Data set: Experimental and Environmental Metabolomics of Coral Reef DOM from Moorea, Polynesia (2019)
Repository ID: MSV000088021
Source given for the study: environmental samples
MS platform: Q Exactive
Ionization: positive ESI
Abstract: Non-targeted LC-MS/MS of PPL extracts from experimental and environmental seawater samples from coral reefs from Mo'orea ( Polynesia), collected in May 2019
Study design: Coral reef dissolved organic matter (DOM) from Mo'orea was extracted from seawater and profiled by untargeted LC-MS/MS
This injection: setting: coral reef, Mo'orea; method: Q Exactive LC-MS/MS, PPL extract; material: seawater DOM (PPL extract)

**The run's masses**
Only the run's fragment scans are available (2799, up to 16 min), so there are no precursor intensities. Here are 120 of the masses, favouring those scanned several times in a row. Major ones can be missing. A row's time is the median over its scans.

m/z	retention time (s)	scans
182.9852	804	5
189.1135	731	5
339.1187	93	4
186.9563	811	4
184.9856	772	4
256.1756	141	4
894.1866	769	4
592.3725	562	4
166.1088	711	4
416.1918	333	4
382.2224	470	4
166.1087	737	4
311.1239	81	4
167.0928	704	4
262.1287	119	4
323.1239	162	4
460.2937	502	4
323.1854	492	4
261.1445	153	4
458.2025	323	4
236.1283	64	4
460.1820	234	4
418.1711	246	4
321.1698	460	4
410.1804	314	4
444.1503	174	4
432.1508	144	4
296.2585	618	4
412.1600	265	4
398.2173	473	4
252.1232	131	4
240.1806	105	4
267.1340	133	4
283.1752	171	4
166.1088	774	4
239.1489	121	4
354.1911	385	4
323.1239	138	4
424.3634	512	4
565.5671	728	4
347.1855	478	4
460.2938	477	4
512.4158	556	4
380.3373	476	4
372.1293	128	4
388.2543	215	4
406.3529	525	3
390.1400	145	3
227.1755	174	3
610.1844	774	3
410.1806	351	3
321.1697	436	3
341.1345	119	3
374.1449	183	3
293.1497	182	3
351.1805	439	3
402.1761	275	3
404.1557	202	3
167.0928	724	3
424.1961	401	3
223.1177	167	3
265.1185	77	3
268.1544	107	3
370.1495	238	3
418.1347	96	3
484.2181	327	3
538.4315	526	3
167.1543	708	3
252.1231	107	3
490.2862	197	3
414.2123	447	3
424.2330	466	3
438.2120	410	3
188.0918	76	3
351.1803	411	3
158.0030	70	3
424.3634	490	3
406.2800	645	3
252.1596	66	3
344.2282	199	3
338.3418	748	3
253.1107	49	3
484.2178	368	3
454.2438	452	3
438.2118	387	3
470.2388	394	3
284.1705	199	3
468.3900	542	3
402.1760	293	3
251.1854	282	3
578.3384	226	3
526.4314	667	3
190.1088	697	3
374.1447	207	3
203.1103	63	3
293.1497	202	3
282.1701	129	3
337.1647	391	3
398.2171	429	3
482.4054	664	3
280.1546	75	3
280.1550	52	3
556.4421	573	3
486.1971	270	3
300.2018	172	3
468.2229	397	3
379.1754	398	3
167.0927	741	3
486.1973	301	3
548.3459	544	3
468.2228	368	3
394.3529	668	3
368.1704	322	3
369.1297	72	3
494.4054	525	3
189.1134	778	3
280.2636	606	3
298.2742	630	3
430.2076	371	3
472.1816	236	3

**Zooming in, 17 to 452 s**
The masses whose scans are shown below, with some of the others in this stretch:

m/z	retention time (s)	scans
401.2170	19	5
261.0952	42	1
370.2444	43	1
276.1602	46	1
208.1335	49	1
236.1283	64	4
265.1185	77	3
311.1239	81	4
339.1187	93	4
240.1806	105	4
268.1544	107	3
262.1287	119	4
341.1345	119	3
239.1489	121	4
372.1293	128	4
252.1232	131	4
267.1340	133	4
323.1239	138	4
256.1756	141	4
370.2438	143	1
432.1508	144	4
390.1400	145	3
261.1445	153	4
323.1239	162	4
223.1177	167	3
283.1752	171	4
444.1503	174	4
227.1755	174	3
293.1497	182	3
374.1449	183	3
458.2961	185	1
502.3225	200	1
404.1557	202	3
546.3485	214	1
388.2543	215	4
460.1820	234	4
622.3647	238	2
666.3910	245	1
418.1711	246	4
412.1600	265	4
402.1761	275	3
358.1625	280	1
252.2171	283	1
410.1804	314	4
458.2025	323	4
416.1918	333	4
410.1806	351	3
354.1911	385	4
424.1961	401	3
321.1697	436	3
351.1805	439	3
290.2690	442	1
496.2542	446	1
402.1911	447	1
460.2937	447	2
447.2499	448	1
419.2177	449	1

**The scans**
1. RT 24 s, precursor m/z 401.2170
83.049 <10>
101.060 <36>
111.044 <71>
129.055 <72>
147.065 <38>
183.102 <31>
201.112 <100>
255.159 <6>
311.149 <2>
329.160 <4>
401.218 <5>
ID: Composition C20H33O8+; not identified further.
Peak assignments:
83.049 C5H7O+
101.060 C5H9O2+
111.044 C6H7O2+
129.055 C6H9O3+
147.065 C6H11O4+
183.102 C10H15O3+
201.112 C10H17O4+
255.159 C14H23O4+
401.218 C20H33O8+ (precursor)

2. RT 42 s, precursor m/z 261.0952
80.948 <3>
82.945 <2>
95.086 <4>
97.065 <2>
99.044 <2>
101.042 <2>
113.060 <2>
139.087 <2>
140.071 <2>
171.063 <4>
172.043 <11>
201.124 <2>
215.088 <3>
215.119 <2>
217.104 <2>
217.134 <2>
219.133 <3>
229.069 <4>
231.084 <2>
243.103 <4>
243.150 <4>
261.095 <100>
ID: Mass differences fit CH2O to 231.084, CH4O to 229.069. By mass alone: 140.071 C7H10NO2+, 139.087 C7H11N2O+, 113.060 C6H9O2+, 99.044 C5H7O2+, 97.065 C6H9O+, 95.086 C7H11+.

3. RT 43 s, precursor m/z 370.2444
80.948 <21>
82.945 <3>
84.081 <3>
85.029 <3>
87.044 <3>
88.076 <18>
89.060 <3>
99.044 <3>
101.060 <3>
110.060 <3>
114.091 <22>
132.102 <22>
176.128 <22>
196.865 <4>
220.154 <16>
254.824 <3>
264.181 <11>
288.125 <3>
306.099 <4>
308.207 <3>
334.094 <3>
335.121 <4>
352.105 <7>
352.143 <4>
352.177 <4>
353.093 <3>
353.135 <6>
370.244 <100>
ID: Likely formula C16H35NO8 ([M+H]+, ion C16H36NO8+).
Peak assignments:
84.081 C5H10N+
85.029 C4H5O2+
87.044 C4H7O2+
88.076 C4H10NO+
89.060 C4H9O2+
99.044 C5H7O2+
101.060 C5H9O2+
110.060 C6H8NO+
114.091 C6H12NO+
132.102 C6H14NO2+
176.128 C8H18NO3+
220.154 C10H22NO4+
264.181 C12H26NO5+
308.207 C14H30NO6+ (C2H6O2 lost)
370.244 C16H36NO8+ (precursor)

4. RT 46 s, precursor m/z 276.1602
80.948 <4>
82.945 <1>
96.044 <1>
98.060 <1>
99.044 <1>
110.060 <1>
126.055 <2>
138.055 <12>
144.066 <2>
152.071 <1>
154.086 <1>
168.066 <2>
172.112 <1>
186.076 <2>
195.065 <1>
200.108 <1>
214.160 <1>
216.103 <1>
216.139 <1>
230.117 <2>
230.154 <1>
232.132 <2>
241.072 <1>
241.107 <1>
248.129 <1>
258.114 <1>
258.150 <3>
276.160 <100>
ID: Composition C16H22NO3+; not identified further.
Peak assignments:
96.044 C5H6NO+
98.060 C5H8NO+
99.044 C5H7O2+
110.060 C6H8NO+
126.055 C6H8NO2+
138.055 C7H8NO2+
144.066 C6H10NO3+
152.071 C8H10NO2+
154.086 C8H12NO2+
168.066 C8H10NO3+
172.112 C12H14N+
200.108 C13H14NO+ (C3H8O2 lost)
214.160 C15H20N+ (CH2O3 lost)
216.103 C13H14NO2+ (C3H8O lost)
216.139 C14H18NO+ (C2H4O2 lost)
230.117 C14H16NO2+ (C2H6O lost)
230.154 C15H20NO+ (CH2O2 lost)
248.129 C14H18NO3+ (C2H4 lost)
276.160 C16H22NO3+ (precursor)

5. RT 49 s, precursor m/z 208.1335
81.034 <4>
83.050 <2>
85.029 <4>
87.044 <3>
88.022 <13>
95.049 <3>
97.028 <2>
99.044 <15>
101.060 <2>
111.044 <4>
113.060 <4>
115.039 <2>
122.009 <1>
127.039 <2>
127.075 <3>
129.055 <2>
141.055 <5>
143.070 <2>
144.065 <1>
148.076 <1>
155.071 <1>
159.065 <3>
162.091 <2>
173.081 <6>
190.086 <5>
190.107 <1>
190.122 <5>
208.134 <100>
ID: Composition C12H18NO2+; not identified further.
Peak assignments:
81.034 C5H5O+
83.050 C5H7O+
85.029 C4H5O2+
87.044 C4H7O2+
95.049 C6H7O+
97.028 C5H5O2+
99.044 C5H7O2+
101.060 C5H9O2+
111.044 C6H7O2+ (C6H11N lost)
113.060 C6H9O2+ (C6H9N lost)
127.075 C7H11O2+ (C5H7N lost)
148.076 C9H10NO+ (C3H8O lost)
162.091 C10H12NO+ (C2H6O lost)
190.122 C12H16NO+ (H2O lost)
208.134 C12H18NO2+ (precursor)

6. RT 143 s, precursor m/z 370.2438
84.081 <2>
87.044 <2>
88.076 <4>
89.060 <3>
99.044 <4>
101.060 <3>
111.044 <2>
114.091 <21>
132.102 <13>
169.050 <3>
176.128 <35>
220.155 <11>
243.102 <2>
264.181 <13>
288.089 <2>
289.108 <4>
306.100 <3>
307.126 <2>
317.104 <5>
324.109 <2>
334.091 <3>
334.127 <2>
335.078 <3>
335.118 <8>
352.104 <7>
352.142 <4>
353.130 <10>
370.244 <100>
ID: Likely formula C16H35NO8 ([M+H]+, ion C16H36NO8+).
Peak assignments:
84.081 C5H10N+
87.044 C4H7O2+
88.076 C4H10NO+
89.060 C4H9O2+
99.044 C5H7O2+
101.060 C5H9O2+
111.044 C6H7O2+
114.091 C6H12NO+
132.102 C6H14NO2+
169.050 C8H9O4+
176.128 C8H18NO3+
220.155 C10H22NO4+
264.181 C12H26NO5+
370.244 C16H36NO8+ (precursor)

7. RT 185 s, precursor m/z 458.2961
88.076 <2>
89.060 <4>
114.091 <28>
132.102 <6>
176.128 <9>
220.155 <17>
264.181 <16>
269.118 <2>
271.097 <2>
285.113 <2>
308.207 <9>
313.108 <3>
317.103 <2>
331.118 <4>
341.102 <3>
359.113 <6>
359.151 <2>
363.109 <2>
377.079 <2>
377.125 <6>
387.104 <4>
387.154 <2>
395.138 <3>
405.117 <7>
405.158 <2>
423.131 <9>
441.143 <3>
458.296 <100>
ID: Ion formula probably C20H44NO10+.
Peak assignments:
88.076 C4H10NO+
89.060 C4H9O2+
114.091 C6H12NO+
132.102 C6H14NO2+
176.128 C8H18NO3+
220.155 C10H22NO4+
264.181 C12H26NO5+
308.207 C14H30NO6+
458.296 C20H44NO10+ (precursor)

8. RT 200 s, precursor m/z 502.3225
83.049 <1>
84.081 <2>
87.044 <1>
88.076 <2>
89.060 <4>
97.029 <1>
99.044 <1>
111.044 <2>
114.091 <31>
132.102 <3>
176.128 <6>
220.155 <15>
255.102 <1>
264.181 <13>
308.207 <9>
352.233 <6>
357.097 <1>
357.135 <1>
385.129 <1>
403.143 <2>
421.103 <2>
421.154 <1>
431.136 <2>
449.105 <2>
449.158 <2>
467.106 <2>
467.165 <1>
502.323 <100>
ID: Ion formula probably C22H48NO11+.
Peak assignments:
84.081 C5H10N+
88.076 C4H10NO+
89.060 C4H9O2+
99.044 C5H7O2+
111.044 C6H7O2+
114.091 C6H12NO+
132.102 C6H14NO2+
176.128 C8H18NO3+
220.155 C10H22NO4+
264.181 C12H26NO5+
308.207 C14H30NO6+
352.233 C16H34NO7+
502.323 C22H48NO11+ (precursor)

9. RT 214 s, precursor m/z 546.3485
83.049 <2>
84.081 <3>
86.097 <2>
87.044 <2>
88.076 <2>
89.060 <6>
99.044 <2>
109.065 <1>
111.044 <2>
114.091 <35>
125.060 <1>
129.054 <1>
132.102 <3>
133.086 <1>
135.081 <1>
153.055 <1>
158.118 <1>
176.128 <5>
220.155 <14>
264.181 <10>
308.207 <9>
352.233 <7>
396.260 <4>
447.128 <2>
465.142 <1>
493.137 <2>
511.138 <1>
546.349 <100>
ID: Likely formula C24H51NO12 ([M+H]+, ion C24H52NO12+).
Chance of each structure for C24H51NO12 [M+H]+:
16% OCCOCCOCCOCCOCCOCCNCCOCCOCCOCCOCCOCCO
8% OCCOCCOCCOCCNCCOCCOCCOCCOCCOCCOCCOCCO
4% OCCOCCOCCOCCOCCNCCOCCOCCOCCOCCOCCOCCO
72% not listed
Peak assignments:
83.049 C5H7O+
84.081 C5H10N+
86.097 C5H12N+
87.044 C4H7O2+
88.076 C4H10NO+
89.060 C4H9O2+
99.044 C5H7O2+
111.044 C6H7O2+
114.091 C6H12NO+
125.060 C7H9O2+
132.102 C6H14NO2+
176.128 C8H18NO3+
220.155 C10H22NO4+
264.181 C12H26NO5+
308.207 C14H30NO6+
352.233 C16H34NO7+
396.260 C18H38NO8+
546.349 C24H52NO12+ (precursor)

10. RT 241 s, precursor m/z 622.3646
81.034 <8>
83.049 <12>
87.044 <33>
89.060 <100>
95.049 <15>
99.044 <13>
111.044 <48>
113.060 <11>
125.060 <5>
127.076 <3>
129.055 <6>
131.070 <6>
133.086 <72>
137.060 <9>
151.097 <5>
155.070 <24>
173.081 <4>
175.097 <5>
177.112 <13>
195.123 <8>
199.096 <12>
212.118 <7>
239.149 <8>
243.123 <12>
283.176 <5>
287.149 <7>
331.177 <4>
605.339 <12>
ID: Candidate ion formulas, none certain: C26H56NO15+, score 0.61. The first would be C26H52O15 as [M+NH4]+. Under C26H56NO15+: assigned ions: 605.339 C26H53O15+, 287.149 C14H23O6+, 283.176 C12H27O7+, 243.123 C12H19O5+, 239.149 C10H23O6+, 199.096 C10H15O4+, 195.123 C8H19O5+, 177.112 C8H17O4+, 175.097 C8H15O4+, 155.070 C8H11O3+, 151.097 C6H15O4+, 137.060 C8H9O2+, 133.086 C6H13O3+, 131.070 C6H11O3+, 129.055 C6H9O3+, 125.060 C7H9O2+, 113.060 C6H9O2+, 111.044 C6H7O2+, 99.044 C5H7O2+, 95.049 C6H7O+, 89.060 C4H9O2+, 87.044 C4H7O2+, 83.049 C5H7O+, 81.034 C5H5O+. Mass differences fit NH3 to 605.339.

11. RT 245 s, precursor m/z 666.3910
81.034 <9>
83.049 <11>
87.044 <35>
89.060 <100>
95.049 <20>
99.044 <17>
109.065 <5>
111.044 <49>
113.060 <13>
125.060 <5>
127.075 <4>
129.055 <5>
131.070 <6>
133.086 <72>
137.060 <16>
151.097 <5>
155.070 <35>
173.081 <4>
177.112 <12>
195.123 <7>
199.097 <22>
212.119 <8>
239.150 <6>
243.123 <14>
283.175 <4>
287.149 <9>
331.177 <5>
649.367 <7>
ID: Candidate ion formulas, none certain: C28H60NO16+, score 0.51. The first would be C28H56O16 as [M+NH4]+. Under C28H60NO16+: assigned product ions: 287.149 C14H23O6+, 283.175 C12H27O7+, 243.123 C12H19O5+, 239.150 C10H23O6+, 199.097 C10H15O4+, 195.123 C8H19O5+, 177.112 C8H17O4+, 173.081 C8H13O4+, 155.070 C8H11O3+, 151.097 C6H15O4+, 137.060 C8H9O2+, 133.086 C6H13O3+, 131.070 C6H11O3+, 129.055 C6H9O3+, 125.060 C7H9O2+, 113.060 C6H9O2+, 111.044 C6H7O2+, 109.065 C7H9O+, 99.044 C5H7O2+, 95.049 C6H7O+, 89.060 C4H9O2+, 87.044 C4H7O2+, 83.049 C5H7O+, 81.034 C5H5O+.

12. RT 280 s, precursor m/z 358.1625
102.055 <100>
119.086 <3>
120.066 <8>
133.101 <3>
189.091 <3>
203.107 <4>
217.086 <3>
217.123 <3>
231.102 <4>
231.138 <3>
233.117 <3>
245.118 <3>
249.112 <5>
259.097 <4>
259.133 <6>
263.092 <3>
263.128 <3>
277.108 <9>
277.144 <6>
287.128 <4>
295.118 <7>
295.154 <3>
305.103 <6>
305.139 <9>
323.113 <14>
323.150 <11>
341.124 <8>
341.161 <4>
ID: Candidate ion formulas, none certain: C18H25NNaO5+, score 0.11. By mass alone: 120.066 C4H10NO3+, 102.055 C4H8NO2+.

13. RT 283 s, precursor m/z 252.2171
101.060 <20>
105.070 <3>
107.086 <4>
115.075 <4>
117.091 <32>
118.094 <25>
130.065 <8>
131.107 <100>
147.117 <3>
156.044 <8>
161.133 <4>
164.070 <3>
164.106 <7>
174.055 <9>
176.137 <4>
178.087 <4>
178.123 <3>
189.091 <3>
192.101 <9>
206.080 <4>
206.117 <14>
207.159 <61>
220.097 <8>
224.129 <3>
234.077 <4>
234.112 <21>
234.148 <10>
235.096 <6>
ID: Likely formula C12H26O4 ([M+NH4]+, ion C12H30NO4+).
Peak assignments:
101.060 C5H9O2+
115.075 C6H11O2+
117.091 C6H13O2+
131.107 C7H15O2+
207.159 C10H23O4+ (C2H7N lost)

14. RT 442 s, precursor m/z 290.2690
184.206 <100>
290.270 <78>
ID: Likely formula C16H35NO3 ([M+H]+, ion C16H36NO3+).
Chance of each structure for C16H35NO3 [M+H]+:
39% 2-[2-[2-(decylamino)ethoxy]ethoxy]ethanol, CCCCCCCCCCNCCOCCOCCO
61% not listed
Peak assignments:
184.206 C12H26N+
290.270 C16H36NO3+ (precursor)

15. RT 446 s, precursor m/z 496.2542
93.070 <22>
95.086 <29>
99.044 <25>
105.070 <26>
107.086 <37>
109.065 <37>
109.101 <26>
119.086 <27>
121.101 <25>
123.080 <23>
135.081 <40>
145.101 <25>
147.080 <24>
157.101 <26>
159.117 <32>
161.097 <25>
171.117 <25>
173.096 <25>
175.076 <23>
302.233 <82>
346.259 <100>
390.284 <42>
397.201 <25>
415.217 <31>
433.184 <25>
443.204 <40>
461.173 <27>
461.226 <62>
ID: Ion formula probably C25H38NO9+.
Peak assignments:
93.070 C7H9+
95.086 C7H11+
99.044 C5H7O2+
105.070 C8H9+
107.086 C8H11+
109.065 C7H9O+
109.101 C8H13+
119.086 C9H11+
121.101 C9H13+
123.080 C8H11O+
135.081 C9H11O+
145.101 C11H13+
147.080 C10H11O+
157.101 C12H13+
159.117 C12H15+
161.097 C11H13O+
171.117 C13H15+
173.096 C12H13O+
175.076 C11H11O2+
302.233 C16H32NO4+
397.201 C24H29O5+

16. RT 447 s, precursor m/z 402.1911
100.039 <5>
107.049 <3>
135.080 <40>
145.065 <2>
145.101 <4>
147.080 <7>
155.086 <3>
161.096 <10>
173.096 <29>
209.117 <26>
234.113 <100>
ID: Composition C22H28NO6+; not identified further.
Peak assignments:
100.039 C4H6NO2+
135.080 C9H11O+
145.101 C11H13+
147.080 C10H11O+
161.096 C11H13O+
173.096 C12H13O+
209.117 C12H17O3+
234.113 C13H16NO3+

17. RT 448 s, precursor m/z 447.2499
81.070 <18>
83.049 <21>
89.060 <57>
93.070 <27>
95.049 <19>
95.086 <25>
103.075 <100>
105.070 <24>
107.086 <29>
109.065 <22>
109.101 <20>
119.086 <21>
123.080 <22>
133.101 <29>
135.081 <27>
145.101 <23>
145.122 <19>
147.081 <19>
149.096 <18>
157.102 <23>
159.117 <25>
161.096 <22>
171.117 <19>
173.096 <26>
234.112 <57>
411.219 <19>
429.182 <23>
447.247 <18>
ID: Candidate ion formulas, none certain: C24H35N2O6+, score 0.17. By mass alone: 171.117 C13H15+, 159.117 C12H15+, 157.102 C12H13+, 149.096 C10H13O+, 145.122 C8H17O2+, 145.101 C11H13+, 135.081 C9H11O+, 133.101 C10H13+, 123.080 C8H11O+, 119.086 C9H11+, 109.101 C8H13+, 109.065 C7H9O+, 107.086 C8H11+, 105.070 C8H9+, 103.075 C5H11O2+, 95.086 C7H11+, 95.049 C6H7O+, 93.070 C7H9+, 89.060 C4H9O2+, 83.049 C5H7O+, 81.070 C6H9+. Often a marker: 89.060 (polyethylene glycol unit); isomers are possible.

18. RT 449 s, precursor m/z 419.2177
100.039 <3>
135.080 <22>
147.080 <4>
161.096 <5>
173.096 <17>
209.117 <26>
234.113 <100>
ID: Likely formula C22H27NO6 ([M+NH4]+, ion C22H31N2O6+).
Chance of each structure for C22H27NO6 [M+NH4]+:
19% CC(C)(c1ccc(OCC(O)CO)cc1)c1ccc(OCC2CNC(=O)O2)cc1 (in silico)
81% not listed
Peak assignments:
135.080 C9H11O+
161.096 C11H13O+
173.096 C12H13O+
209.117 C12H17O3+
234.113 C13H16NO3+

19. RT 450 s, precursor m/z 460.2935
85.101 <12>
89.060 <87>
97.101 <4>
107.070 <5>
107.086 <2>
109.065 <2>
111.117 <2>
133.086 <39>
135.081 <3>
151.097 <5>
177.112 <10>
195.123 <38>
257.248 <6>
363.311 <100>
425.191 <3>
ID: Likely CCCCCCCCCCCCOCCOCCOCCOCCOS(=O)(=O)O or a close isomer (C20H42O8S, [M+NH4]+). Class: Organic sulfuric acids and derivatives.
Peak assignments:
85.101 C6H13+
89.060 C4H9O2+
107.070 C4H11O3+
133.086 C6H13O3+
151.097 C6H15O4+
177.112 C8H17O4+
195.123 C8H19O5+
257.248 C16H33O2+
363.311 C20H43O5+ (H3NO3S lost)

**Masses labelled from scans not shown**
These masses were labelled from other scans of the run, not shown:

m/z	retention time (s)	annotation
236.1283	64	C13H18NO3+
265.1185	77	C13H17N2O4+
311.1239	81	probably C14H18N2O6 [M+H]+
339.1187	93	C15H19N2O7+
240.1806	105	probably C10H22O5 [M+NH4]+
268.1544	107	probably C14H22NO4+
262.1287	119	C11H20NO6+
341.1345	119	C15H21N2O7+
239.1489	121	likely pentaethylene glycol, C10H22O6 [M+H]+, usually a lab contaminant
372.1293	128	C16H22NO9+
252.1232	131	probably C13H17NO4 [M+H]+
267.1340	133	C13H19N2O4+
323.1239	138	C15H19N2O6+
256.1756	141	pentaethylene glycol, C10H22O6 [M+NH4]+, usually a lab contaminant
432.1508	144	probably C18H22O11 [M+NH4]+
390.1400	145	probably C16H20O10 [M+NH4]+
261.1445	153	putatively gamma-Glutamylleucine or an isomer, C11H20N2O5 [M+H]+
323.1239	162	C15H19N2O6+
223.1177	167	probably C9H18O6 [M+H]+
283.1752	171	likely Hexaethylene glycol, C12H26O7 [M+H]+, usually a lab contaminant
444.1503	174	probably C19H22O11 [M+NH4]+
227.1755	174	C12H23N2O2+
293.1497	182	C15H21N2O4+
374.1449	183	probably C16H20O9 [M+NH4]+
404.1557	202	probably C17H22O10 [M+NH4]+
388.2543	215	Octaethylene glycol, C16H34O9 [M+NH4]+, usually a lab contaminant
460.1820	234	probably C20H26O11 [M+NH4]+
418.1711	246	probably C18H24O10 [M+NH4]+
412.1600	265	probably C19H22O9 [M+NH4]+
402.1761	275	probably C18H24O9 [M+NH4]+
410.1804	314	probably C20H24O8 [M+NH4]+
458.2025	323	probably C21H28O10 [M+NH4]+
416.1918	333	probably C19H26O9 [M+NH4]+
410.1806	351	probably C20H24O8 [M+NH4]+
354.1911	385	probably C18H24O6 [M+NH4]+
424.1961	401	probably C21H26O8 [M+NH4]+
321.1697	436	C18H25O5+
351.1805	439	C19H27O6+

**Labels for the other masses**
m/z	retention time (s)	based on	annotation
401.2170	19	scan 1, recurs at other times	C20H33O8+ (perhaps background, or a peak's tail)
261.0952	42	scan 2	no label
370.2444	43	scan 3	probably C16H35NO8 [M+H]+
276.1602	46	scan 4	C16H22NO3+
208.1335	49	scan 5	C12H18NO2+
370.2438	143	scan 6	probably C16H35NO8 [M+H]+, in a PEG-type series, so probably a contaminant
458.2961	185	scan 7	tentatively C20H44NO10+, in a PEG-type series, so probably a contaminant
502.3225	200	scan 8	tentatively C22H48NO11+, in a PEG-type series, so probably a contaminant
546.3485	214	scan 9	probably C24H51NO12 [M+H]+, in a PEG-type series, so probably a contaminant
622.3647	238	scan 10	no label
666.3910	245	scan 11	no label
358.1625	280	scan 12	no label
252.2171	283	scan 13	probably C12H26O4 [M+NH4]+
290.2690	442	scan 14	probably C16H35NO3 [M+H]+
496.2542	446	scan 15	tentatively C25H38NO9+
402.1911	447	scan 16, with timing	probably [M+H]+ of the molecule that gives 419.2177 (C22H27NO6)
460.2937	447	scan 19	likely CCCCCCCCCCCCOCCOCCOCCOCCOS(=O)(=O)O or an isomer, C20H42O8S [M+NH4]+, usually a lab contaminant
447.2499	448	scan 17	no label
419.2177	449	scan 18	probably C22H27NO6 [M+NH4]+

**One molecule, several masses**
- At 449 s, 2 masses probably come from one molecule, C22H27NO6: 419.2177 [M+NH4]+ and 402.1911 [M+H]+.